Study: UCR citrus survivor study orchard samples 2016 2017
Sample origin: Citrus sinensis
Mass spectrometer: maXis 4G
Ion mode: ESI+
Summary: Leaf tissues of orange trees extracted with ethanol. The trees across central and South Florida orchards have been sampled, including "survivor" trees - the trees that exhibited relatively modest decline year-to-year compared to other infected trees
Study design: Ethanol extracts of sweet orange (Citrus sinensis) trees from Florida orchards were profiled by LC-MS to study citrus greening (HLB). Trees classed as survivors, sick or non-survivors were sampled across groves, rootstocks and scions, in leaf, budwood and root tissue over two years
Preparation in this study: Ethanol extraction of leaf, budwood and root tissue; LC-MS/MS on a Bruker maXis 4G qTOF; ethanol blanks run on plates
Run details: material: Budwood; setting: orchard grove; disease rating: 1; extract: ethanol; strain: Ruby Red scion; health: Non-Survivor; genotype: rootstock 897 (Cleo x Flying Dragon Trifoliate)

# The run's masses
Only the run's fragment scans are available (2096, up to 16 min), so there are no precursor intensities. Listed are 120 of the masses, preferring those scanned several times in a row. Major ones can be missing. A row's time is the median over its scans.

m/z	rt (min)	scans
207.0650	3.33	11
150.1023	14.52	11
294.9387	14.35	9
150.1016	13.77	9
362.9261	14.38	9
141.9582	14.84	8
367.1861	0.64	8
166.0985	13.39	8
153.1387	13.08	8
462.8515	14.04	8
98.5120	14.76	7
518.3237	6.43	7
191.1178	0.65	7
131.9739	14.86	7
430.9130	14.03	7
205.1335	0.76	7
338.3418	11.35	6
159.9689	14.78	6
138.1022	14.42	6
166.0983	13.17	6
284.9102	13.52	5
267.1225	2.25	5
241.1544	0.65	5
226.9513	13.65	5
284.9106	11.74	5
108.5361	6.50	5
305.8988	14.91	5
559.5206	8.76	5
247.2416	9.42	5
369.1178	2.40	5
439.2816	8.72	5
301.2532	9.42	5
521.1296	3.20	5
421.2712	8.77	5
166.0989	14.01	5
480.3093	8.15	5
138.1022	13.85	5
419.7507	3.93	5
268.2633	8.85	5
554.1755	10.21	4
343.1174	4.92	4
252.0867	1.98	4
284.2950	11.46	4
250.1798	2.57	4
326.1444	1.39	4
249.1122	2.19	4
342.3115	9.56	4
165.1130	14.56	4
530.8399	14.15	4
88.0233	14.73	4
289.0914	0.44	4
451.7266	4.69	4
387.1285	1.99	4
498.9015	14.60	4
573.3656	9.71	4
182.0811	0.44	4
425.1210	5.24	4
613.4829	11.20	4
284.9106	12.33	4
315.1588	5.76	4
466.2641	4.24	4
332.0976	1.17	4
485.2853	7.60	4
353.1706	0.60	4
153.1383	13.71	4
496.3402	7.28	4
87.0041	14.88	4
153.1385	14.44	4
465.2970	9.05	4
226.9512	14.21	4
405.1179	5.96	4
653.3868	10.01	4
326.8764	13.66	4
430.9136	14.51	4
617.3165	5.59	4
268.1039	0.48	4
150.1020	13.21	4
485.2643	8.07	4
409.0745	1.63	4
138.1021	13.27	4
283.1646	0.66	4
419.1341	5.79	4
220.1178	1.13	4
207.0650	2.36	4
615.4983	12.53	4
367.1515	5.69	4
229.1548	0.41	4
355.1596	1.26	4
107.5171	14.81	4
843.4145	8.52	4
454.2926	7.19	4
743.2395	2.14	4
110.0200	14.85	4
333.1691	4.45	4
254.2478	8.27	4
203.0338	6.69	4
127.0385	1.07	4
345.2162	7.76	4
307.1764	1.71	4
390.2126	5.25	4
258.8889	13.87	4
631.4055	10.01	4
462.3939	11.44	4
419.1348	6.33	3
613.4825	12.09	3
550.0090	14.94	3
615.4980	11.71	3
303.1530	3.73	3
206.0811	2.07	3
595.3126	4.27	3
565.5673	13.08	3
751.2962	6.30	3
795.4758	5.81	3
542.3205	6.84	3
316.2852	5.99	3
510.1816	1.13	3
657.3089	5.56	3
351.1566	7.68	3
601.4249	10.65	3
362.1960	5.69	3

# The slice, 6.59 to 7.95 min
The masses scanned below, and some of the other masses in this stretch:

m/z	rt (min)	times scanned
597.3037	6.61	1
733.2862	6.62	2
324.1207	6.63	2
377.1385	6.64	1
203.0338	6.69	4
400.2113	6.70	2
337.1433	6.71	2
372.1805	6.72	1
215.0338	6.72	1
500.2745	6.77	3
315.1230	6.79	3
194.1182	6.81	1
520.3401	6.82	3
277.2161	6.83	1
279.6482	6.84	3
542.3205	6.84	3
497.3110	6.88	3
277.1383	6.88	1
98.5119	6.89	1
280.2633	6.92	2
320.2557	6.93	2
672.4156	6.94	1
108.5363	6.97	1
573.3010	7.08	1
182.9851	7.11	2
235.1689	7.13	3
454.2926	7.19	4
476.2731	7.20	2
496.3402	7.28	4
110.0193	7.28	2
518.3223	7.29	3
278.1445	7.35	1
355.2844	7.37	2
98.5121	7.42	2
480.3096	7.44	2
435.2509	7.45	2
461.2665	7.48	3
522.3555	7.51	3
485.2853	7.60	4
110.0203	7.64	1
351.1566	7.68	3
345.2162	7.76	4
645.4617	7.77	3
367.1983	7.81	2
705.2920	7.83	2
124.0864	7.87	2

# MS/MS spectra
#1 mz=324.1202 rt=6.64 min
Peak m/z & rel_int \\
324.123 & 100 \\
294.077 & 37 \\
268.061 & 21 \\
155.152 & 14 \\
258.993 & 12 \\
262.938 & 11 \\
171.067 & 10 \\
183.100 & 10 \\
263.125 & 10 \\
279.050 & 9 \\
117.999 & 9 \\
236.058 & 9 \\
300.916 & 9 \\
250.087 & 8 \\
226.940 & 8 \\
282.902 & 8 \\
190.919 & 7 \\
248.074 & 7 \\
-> Precursor loses C2H8NO4P to 183.100. Low-mass fragments fit 171.067 C9H7N4+. No formula scored well. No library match.

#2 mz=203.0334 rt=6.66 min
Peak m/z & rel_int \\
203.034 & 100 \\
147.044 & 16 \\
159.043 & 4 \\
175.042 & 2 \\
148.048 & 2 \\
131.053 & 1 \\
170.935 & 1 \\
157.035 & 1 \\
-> Ion C11H7O4+, likely [M+H]+ of C11H6O4; structure open. This scan alone may not settle the call. Confidence 0.92.
Chance of each structure for C11H6O4 [M+H]+:
- Xanthotoxol, O=c1ccc2cc3ccoc3c(O)c2o1, p=28%
- Bergaptol, O=c1ccc2c(O)c3ccoc3cc2o1, p=7%
- not listed, p=65%
Peak formulas, by exact mass:
- m/z 147.044 C9H7O2+ (C2O2 lost)
- m/z 159.043 C10H7O2+ (CO2 lost)
- m/z 203.034 C11H7O4+ (precursor)

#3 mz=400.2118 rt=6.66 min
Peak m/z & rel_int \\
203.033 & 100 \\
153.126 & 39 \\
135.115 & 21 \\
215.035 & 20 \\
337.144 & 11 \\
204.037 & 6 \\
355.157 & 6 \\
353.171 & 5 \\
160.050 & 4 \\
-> Ion C23H30NO5+, likely [M+NH4]+ of C23H26O5; structure open. Confidence 0.82.
Chance of each structure for C23H26O5 [M+NH4]+:
- CCOC(C=C(C)C)CC(C)=CCOc1c2ccoc2cc2oc(=O)ccc12, p=17%
- CCOC(C)(C)C=CCC(C)=CCOc1c2ccoc2cc2oc(=O)ccc12 (in silico), p=4%
- not listed, p=79%
Peak formulas, by exact mass:
- m/z 153.126 C10H17O+
- m/z 203.033 C11H7O4+
- m/z 337.144 C21H21O4+

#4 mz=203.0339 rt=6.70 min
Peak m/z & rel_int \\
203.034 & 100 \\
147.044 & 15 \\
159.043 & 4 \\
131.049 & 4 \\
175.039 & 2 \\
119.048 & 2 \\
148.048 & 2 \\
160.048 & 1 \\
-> The ion is C11H7O4+. Confidence 1.00.
Peak formulas, by exact mass:
- m/z 119.048 C8H7O+ (C3O3 lost)
- m/z 131.049 C9H7O+ (C2O3 lost)
- m/z 147.044 C9H7O2+ (C2O2 lost)
- m/z 175.039 C10H7O3+ (CO lost)
- m/z 203.034 C11H7O4+ (precursor)

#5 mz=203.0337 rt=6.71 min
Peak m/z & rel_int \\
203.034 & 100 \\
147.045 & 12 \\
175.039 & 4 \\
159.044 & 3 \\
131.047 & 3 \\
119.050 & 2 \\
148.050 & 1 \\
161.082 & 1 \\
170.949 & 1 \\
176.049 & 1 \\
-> The ion is C11H7O4+. Confidence 0.97. Likely class: Coumarins and derivatives. This scan alone may not settle the call.
Peak formulas, by exact mass:
- m/z 147.045 C9H7O2+ (C2O2 lost)
- m/z 159.044 C10H7O2+ (CO2 lost)
- m/z 175.039 C10H7O3+ (CO lost)
- m/z 203.034 C11H7O4+ (precursor)

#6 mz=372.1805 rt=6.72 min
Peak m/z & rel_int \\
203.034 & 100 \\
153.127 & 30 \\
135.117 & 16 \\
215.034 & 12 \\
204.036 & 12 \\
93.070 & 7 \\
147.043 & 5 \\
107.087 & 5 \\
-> The ion is C21H26NO5+. Confidence 1.00. Likely class: Coumarins and derivatives.
Peak formulas, by exact mass:
- m/z 93.070 C7H9+
- m/z 135.117 C10H15+
- m/z 147.043 C9H7O2+
- m/z 153.127 C10H17O+
- m/z 203.034 C11H7O4+
- m/z 215.034 C12H7O4+

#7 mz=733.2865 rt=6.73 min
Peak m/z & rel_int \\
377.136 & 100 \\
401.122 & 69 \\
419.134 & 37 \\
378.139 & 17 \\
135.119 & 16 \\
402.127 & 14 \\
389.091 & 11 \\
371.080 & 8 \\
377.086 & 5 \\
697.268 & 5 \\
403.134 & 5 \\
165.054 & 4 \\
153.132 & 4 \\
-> Candidate ion formulas, none certain: C41H41N4O9+, score 0.08. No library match.

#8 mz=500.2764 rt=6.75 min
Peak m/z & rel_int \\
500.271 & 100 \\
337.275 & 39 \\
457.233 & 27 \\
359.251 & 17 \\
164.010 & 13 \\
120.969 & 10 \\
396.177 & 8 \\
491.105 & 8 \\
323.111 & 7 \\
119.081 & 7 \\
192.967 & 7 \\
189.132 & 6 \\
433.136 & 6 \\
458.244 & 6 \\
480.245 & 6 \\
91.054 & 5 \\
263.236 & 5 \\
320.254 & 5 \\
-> Best ion formula, uncertain: C23H44NNaO7P+. Another ion of the same compound would help confirm this.

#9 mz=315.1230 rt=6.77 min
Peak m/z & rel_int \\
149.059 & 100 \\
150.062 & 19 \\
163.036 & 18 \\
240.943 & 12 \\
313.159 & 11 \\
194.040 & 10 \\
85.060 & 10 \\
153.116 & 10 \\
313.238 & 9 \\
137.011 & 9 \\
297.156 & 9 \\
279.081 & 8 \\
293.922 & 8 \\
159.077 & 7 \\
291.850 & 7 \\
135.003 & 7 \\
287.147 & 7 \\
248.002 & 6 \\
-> Best ion formula, uncertain: C18H19O5+. This scan alone may not settle the call. Confidence 0.76.
Peak formulas, by exact mass:
- m/z 149.059 C9H9O2+

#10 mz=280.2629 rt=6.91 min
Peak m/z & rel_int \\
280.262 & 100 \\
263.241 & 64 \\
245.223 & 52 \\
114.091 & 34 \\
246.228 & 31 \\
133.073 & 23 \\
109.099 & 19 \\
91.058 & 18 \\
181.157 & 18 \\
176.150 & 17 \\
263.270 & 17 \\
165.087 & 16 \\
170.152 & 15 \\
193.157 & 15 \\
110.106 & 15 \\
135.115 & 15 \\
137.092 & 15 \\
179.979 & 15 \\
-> Best ion formula, uncertain: C18H34NO+. Some main peaks are unassigned, so the spectrum may be mixed.

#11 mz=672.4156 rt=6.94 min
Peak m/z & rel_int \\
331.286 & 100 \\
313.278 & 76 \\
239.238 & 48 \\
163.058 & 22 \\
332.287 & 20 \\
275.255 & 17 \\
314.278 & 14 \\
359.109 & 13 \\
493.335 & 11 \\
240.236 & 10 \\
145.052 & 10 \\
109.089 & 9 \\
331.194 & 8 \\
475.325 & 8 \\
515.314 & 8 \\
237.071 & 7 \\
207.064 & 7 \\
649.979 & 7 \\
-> Best ion formula, uncertain: C31H62NO14+. This scan alone may not settle the call.

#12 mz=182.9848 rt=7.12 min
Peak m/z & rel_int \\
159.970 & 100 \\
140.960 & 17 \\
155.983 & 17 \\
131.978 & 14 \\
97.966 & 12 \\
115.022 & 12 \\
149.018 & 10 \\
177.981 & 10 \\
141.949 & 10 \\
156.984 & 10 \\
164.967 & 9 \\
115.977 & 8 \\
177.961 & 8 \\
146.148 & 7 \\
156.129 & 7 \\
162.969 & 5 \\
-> Likely inorganic or metal-containing ion. Confidence 0.65.

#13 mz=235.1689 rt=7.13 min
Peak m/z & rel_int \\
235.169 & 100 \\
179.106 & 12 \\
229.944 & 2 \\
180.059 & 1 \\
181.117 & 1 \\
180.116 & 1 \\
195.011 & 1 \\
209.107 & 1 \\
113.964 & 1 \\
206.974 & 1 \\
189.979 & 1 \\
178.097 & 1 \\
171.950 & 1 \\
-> The ion is C15H23O2+. Confidence 0.92.
Peak formulas, by exact mass:
- m/z 179.106 C11H15O2+ (C4H8 lost)
- m/z 235.169 C15H23O2+ (precursor)

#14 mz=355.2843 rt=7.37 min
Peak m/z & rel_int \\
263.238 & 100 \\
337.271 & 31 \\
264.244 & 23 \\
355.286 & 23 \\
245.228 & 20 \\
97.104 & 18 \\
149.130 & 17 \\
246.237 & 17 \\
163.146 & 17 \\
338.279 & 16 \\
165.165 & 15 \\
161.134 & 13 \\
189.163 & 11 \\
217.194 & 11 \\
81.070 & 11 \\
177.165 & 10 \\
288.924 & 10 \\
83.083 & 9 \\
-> Probably MG 18:2, C21H38O4, as [M+H]+.

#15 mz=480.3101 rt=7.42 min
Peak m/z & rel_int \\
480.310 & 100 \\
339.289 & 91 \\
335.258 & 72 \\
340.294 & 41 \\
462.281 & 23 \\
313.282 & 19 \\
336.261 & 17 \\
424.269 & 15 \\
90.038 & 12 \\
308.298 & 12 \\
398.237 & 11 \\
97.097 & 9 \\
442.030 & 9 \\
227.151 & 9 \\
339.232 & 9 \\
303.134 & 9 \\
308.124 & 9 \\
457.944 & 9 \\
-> Level 3: LPE 18:1 | C23H46NO7P | [M+H]+.
Peak formulas, by exact mass:
- m/z 308.124 C12H23NO6P+
- m/z 335.258 C21H35O3+
- m/z 339.289 C21H39O3+
- m/z 480.310 C23H47NO7P+ (precursor)

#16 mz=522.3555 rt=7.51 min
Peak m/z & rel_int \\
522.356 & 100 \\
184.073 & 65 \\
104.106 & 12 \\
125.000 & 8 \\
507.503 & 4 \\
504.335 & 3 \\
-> [M+H]+ of LPC 18:1, C26H52NO7P (rule-based lipid annotation).
Peak formulas, by exact mass:
- m/z 125.000 C2H6O4P+
- m/z 184.073 C5H15NO4P+
- m/z 522.356 C26H53NO7P+ (precursor)

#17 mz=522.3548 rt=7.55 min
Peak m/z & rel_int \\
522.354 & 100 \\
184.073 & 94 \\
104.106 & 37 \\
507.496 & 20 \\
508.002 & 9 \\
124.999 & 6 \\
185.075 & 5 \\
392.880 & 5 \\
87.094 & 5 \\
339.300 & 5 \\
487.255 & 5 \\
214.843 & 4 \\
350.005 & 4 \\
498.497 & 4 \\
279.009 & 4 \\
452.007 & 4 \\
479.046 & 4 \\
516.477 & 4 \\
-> Lipid: LPC 18:1 (C26H52NO7P, [M+H]+).
Peak formulas, by exact mass:
- m/z 104.106 C5H14NO+
- m/z 184.073 C5H15NO4P+
- m/z 522.354 C26H53NO7P+ (precursor)

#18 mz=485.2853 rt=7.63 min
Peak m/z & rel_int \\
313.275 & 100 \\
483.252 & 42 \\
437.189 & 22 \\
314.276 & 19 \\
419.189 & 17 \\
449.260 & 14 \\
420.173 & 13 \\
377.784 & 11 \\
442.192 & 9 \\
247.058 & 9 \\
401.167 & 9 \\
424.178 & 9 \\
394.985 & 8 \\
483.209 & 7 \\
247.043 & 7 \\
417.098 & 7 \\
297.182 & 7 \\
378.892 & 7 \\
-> Best ion formula, uncertain: C22H46O9P+. This scan alone may not settle the call.

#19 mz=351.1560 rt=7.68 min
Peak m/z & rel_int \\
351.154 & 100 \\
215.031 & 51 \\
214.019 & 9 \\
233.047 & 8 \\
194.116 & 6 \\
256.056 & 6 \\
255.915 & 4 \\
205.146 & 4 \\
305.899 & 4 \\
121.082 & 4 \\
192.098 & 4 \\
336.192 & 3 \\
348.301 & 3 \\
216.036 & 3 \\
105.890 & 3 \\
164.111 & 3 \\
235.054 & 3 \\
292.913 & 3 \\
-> Ion C20H24NaO4+, likely [M+Na]+ of C20H24O4; structure open. Confidence 0.76. Likely class: Prenol lipids.
Chance of each structure for C20H24O4 [M+Na]+:
- COc1cc2oc(=O)ccc2cc1OCC=C(C)CCC=C(C)C, p=12%
- COc1ccc(OCC=C(C)CCC=C(C)C)c2oc(=O)ccc12, p=7%
- COc1cc2ccc(=O)oc2cc1OCC=C(C)CCC=C(C)C, p=5%
- not listed, p=76%
Peak formulas, by exact mass:
- m/z 215.031 C10H8NaO4+
- m/z 351.154 C20H24NaO4+ (precursor)

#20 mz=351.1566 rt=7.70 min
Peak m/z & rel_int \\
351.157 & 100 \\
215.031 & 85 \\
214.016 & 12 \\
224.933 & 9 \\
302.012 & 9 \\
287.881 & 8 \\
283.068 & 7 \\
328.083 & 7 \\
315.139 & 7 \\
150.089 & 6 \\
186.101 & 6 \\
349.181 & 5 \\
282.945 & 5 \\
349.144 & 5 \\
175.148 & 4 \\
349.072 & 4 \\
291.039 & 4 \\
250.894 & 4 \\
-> Ion C20H24NaO4+, likely [M+Na]+ of C20H24O4; structure open. Confidence 0.86.
Peak formulas, by exact mass:
- m/z 175.148 C13H19+
- m/z 215.031 C10H8NaO4+
- m/z 351.157 C20H24NaO4+ (precursor)

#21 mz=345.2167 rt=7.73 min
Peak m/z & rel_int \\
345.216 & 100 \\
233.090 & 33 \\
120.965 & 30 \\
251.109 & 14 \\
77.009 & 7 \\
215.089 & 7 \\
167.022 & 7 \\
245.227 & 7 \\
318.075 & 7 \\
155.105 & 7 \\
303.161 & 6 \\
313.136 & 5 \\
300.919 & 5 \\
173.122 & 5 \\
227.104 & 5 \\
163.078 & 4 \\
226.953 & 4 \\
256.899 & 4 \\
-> Best ion formula, uncertain: C16H35NaO4P+.

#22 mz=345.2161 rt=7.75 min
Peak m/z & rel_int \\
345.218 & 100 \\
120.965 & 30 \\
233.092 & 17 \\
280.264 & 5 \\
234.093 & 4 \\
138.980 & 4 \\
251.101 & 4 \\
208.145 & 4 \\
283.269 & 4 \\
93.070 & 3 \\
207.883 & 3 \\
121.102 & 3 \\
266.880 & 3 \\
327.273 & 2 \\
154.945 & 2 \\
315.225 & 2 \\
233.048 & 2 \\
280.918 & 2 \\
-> Best ion formula, uncertain: C16H35NaO4P+.

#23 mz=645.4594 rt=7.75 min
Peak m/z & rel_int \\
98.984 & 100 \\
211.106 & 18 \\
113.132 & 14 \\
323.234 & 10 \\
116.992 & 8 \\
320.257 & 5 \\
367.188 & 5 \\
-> The ion is C32H71O8P2+. Confidence 0.90.
Chance of each structure for C16H35O4P [2M+H]+:
- Bis(2-ethylhexyl) phosphate, CCCCC(CC)COP(=O)(O)OCC(CC)CCCC, p=25%
- bis(6-methylheptyl) hydrogen phosphate, CC(C)CCCCCOP(=O)(O)OCCCCCC(C)C, p=4%
- not listed, p=71%
Peak formulas, by exact mass:
- m/z 98.984 H4O4P+
- m/z 113.132 C8H17+
- m/z 323.234 C16H36O4P+

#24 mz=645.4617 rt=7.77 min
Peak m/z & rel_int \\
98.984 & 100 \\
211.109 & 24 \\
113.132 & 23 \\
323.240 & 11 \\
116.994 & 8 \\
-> The ion is C32H71O8P2+. Confidence 0.90.
Chance of each structure for C16H35O4P [2M+H]+:
- Bis(2-ethylhexyl) phosphate, CCCCC(CC)COP(=O)(O)OCC(CC)CCCC, p=25%
- bis(6-methylheptyl) hydrogen phosphate, CC(C)CCCCCOP(=O)(O)OCCCCCC(C)C, p=4%
- not listed, p=71%
Peak formulas, by exact mass:
- m/z 98.984 H4O4P+
- m/z 113.132 C8H17+
- m/z 211.109 C8H20O4P+

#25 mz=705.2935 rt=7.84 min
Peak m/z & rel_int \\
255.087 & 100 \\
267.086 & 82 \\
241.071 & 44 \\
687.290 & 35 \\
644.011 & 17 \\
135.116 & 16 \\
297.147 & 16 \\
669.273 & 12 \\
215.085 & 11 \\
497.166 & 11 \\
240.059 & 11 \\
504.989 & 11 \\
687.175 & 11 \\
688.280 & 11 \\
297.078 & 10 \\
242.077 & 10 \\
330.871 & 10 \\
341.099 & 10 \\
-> Precursor loses 2 H2O to 669.273. Low-mass fragments fit 135.116 C10H15+. No formula scored well. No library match.

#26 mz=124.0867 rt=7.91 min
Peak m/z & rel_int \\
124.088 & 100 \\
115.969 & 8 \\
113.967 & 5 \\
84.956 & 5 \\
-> Best ion formula, uncertain: C6H10N3+.

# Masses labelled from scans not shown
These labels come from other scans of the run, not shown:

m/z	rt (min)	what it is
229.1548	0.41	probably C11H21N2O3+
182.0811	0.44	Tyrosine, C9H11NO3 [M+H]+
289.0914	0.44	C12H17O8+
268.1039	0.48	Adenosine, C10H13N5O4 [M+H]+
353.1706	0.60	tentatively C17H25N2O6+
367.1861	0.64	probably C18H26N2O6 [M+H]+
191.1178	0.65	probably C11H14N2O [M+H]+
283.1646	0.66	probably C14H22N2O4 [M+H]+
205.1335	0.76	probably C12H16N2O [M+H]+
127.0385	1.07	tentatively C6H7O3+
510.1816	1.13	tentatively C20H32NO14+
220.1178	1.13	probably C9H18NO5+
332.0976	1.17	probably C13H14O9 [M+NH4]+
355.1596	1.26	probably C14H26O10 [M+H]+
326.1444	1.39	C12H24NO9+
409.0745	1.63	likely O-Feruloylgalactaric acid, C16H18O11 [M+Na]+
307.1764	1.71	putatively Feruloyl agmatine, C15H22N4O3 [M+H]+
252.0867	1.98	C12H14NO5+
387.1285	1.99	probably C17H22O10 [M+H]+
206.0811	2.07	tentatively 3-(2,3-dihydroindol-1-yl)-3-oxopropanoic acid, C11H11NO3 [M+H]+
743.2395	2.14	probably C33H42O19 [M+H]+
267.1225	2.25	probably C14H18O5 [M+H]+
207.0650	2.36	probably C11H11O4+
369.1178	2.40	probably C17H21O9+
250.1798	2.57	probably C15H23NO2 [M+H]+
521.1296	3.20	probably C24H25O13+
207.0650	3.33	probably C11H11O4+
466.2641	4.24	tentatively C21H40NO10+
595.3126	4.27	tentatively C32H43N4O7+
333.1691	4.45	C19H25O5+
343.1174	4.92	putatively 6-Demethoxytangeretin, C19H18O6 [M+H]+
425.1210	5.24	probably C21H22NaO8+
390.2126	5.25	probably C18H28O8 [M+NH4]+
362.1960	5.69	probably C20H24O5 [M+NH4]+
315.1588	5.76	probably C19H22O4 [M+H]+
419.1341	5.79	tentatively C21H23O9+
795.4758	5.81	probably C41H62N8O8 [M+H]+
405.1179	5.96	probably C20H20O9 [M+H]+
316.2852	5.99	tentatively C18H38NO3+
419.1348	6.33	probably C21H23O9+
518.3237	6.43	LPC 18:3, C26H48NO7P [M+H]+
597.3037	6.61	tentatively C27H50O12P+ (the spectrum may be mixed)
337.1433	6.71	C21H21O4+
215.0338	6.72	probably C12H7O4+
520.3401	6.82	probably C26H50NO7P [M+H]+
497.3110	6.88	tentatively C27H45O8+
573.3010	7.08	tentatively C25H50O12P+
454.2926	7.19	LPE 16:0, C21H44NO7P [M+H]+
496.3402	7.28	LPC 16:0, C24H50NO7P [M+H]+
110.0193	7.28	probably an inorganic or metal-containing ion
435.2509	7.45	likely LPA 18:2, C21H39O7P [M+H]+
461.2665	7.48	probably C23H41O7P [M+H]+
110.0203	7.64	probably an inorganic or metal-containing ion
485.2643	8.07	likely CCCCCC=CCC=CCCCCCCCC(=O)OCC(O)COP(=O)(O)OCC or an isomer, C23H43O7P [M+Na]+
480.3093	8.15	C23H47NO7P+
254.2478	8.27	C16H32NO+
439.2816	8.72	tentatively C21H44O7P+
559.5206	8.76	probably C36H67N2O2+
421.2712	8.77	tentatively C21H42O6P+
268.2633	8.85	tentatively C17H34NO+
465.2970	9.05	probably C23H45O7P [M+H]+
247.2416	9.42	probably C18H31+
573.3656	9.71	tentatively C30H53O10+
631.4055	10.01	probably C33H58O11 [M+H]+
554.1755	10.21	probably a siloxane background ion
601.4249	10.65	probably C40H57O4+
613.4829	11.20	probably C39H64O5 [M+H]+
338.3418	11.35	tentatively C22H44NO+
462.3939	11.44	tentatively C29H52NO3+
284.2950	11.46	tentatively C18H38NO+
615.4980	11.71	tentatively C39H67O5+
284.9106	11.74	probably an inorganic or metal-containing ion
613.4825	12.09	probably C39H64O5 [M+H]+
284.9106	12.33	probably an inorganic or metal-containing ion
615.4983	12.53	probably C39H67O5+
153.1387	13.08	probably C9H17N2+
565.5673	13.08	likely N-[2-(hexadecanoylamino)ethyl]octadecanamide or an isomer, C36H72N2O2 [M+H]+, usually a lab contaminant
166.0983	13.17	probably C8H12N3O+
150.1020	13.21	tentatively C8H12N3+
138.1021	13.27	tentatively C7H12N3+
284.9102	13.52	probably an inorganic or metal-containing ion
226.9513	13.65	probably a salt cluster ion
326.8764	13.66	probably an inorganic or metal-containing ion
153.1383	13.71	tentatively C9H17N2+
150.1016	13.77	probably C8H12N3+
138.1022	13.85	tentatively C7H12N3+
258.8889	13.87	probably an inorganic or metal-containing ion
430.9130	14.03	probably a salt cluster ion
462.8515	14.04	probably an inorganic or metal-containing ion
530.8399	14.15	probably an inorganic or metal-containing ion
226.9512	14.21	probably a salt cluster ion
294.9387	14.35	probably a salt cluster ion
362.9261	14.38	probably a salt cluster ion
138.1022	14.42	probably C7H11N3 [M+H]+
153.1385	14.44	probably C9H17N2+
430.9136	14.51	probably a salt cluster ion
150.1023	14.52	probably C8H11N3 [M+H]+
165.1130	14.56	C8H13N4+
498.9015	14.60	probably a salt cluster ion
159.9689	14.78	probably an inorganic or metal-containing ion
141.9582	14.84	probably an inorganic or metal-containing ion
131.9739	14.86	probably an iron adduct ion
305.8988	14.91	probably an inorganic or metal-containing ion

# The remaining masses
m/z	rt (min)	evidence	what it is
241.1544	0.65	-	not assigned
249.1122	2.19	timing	probably [M+H-H2O]+ of the molecule that gives 267.1225 (C14H18O5)
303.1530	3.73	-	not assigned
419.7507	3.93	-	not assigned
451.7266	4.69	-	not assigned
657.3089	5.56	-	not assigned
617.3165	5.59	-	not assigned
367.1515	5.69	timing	probably [M+Na]+ of the molecule that gives 362.1960 (C20H24O5)
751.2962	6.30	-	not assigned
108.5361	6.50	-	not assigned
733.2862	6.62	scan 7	not assigned
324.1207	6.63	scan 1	not assigned
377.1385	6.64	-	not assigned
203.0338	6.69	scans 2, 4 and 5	probably C11H6O4 [M+H]+
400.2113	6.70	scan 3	probably C23H26O5 [M+NH4]+
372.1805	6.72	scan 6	C21H26NO5+
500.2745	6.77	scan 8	tentatively C23H44NNaO7P+
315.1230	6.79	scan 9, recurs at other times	tentatively C18H19O5+ (perhaps background, or a peak's tail)
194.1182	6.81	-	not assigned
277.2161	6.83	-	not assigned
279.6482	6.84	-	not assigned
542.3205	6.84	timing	probably [M+Na]+ of the molecule that gives 520.3401 (C26H50NO7P)
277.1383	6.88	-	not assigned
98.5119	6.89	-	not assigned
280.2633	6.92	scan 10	tentatively C18H34NO+ (the spectrum may be mixed)
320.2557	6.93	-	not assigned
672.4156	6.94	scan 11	tentatively C31H62NO14+
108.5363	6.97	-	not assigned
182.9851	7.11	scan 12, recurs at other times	probably an inorganic or metal-containing ion (perhaps background, or a peak's tail)
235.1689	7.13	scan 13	C15H23O2+
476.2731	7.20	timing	probably [M+Na]+ of the molecule that gives 454.2926 (LPE 16:0)
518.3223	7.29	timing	probably [M+Na]+ of the molecule that gives 496.3402 (LPC 16:0)
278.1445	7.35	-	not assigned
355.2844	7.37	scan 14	likely MG 18:2, C21H38O4 [M+H]+
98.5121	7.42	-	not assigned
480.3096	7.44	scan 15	LPE 18:1, C23H46NO7P [M+H]+
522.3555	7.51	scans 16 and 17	LPC 18:1, C26H52NO7P [M+H]+
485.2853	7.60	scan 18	tentatively C22H46O9P+
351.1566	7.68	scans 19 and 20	probably C20H24O4 [M+Na]+
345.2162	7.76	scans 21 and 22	tentatively C16H35NaO4P+
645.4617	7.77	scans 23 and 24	C32H71O8P2+
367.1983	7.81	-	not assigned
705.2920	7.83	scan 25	not assigned
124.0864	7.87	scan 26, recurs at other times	tentatively C6H10N3+ (perhaps background, or a peak's tail)
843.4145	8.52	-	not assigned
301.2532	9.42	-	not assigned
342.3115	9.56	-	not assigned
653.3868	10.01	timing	probably [M+Na]+ of the molecule that gives 631.4055 (C33H58O11)
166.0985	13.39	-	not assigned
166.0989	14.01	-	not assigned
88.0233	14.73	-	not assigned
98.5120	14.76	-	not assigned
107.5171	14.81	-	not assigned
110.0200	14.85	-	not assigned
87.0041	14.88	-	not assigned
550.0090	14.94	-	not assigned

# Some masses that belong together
- At 2.25 min, 2 masses probably come from one molecule, C14H18O5: 267.1225 [M+H]+ and 249.1122 [M+H-H2O]+.
- At 5.69 min, 2 masses probably come from one molecule, C20H24O5: 362.1960 [M+NH4]+ and 367.1515 [M+Na]+.
- At 6.82 min, 2 masses probably come from one molecule, C26H50NO7P: 520.3401 [M+H]+ and 542.3205 [M+Na]+.
- At 7.19 min, 2 masses probably come from one molecule, LPE 16:0 (C21H44NO7P): 454.2926 [M+H]+ and 476.2731 [M+Na]+.
- At 7.28 min, 2 masses probably come from one molecule, LPC 16:0 (C24H50NO7P): 496.3402 [M+H]+ and 518.3223 [M+Na]+.
- At 10.01 min, 2 masses probably come from one molecule, C33H58O11: 631.4055 [M+H]+ and 653.3868 [M+Na]+.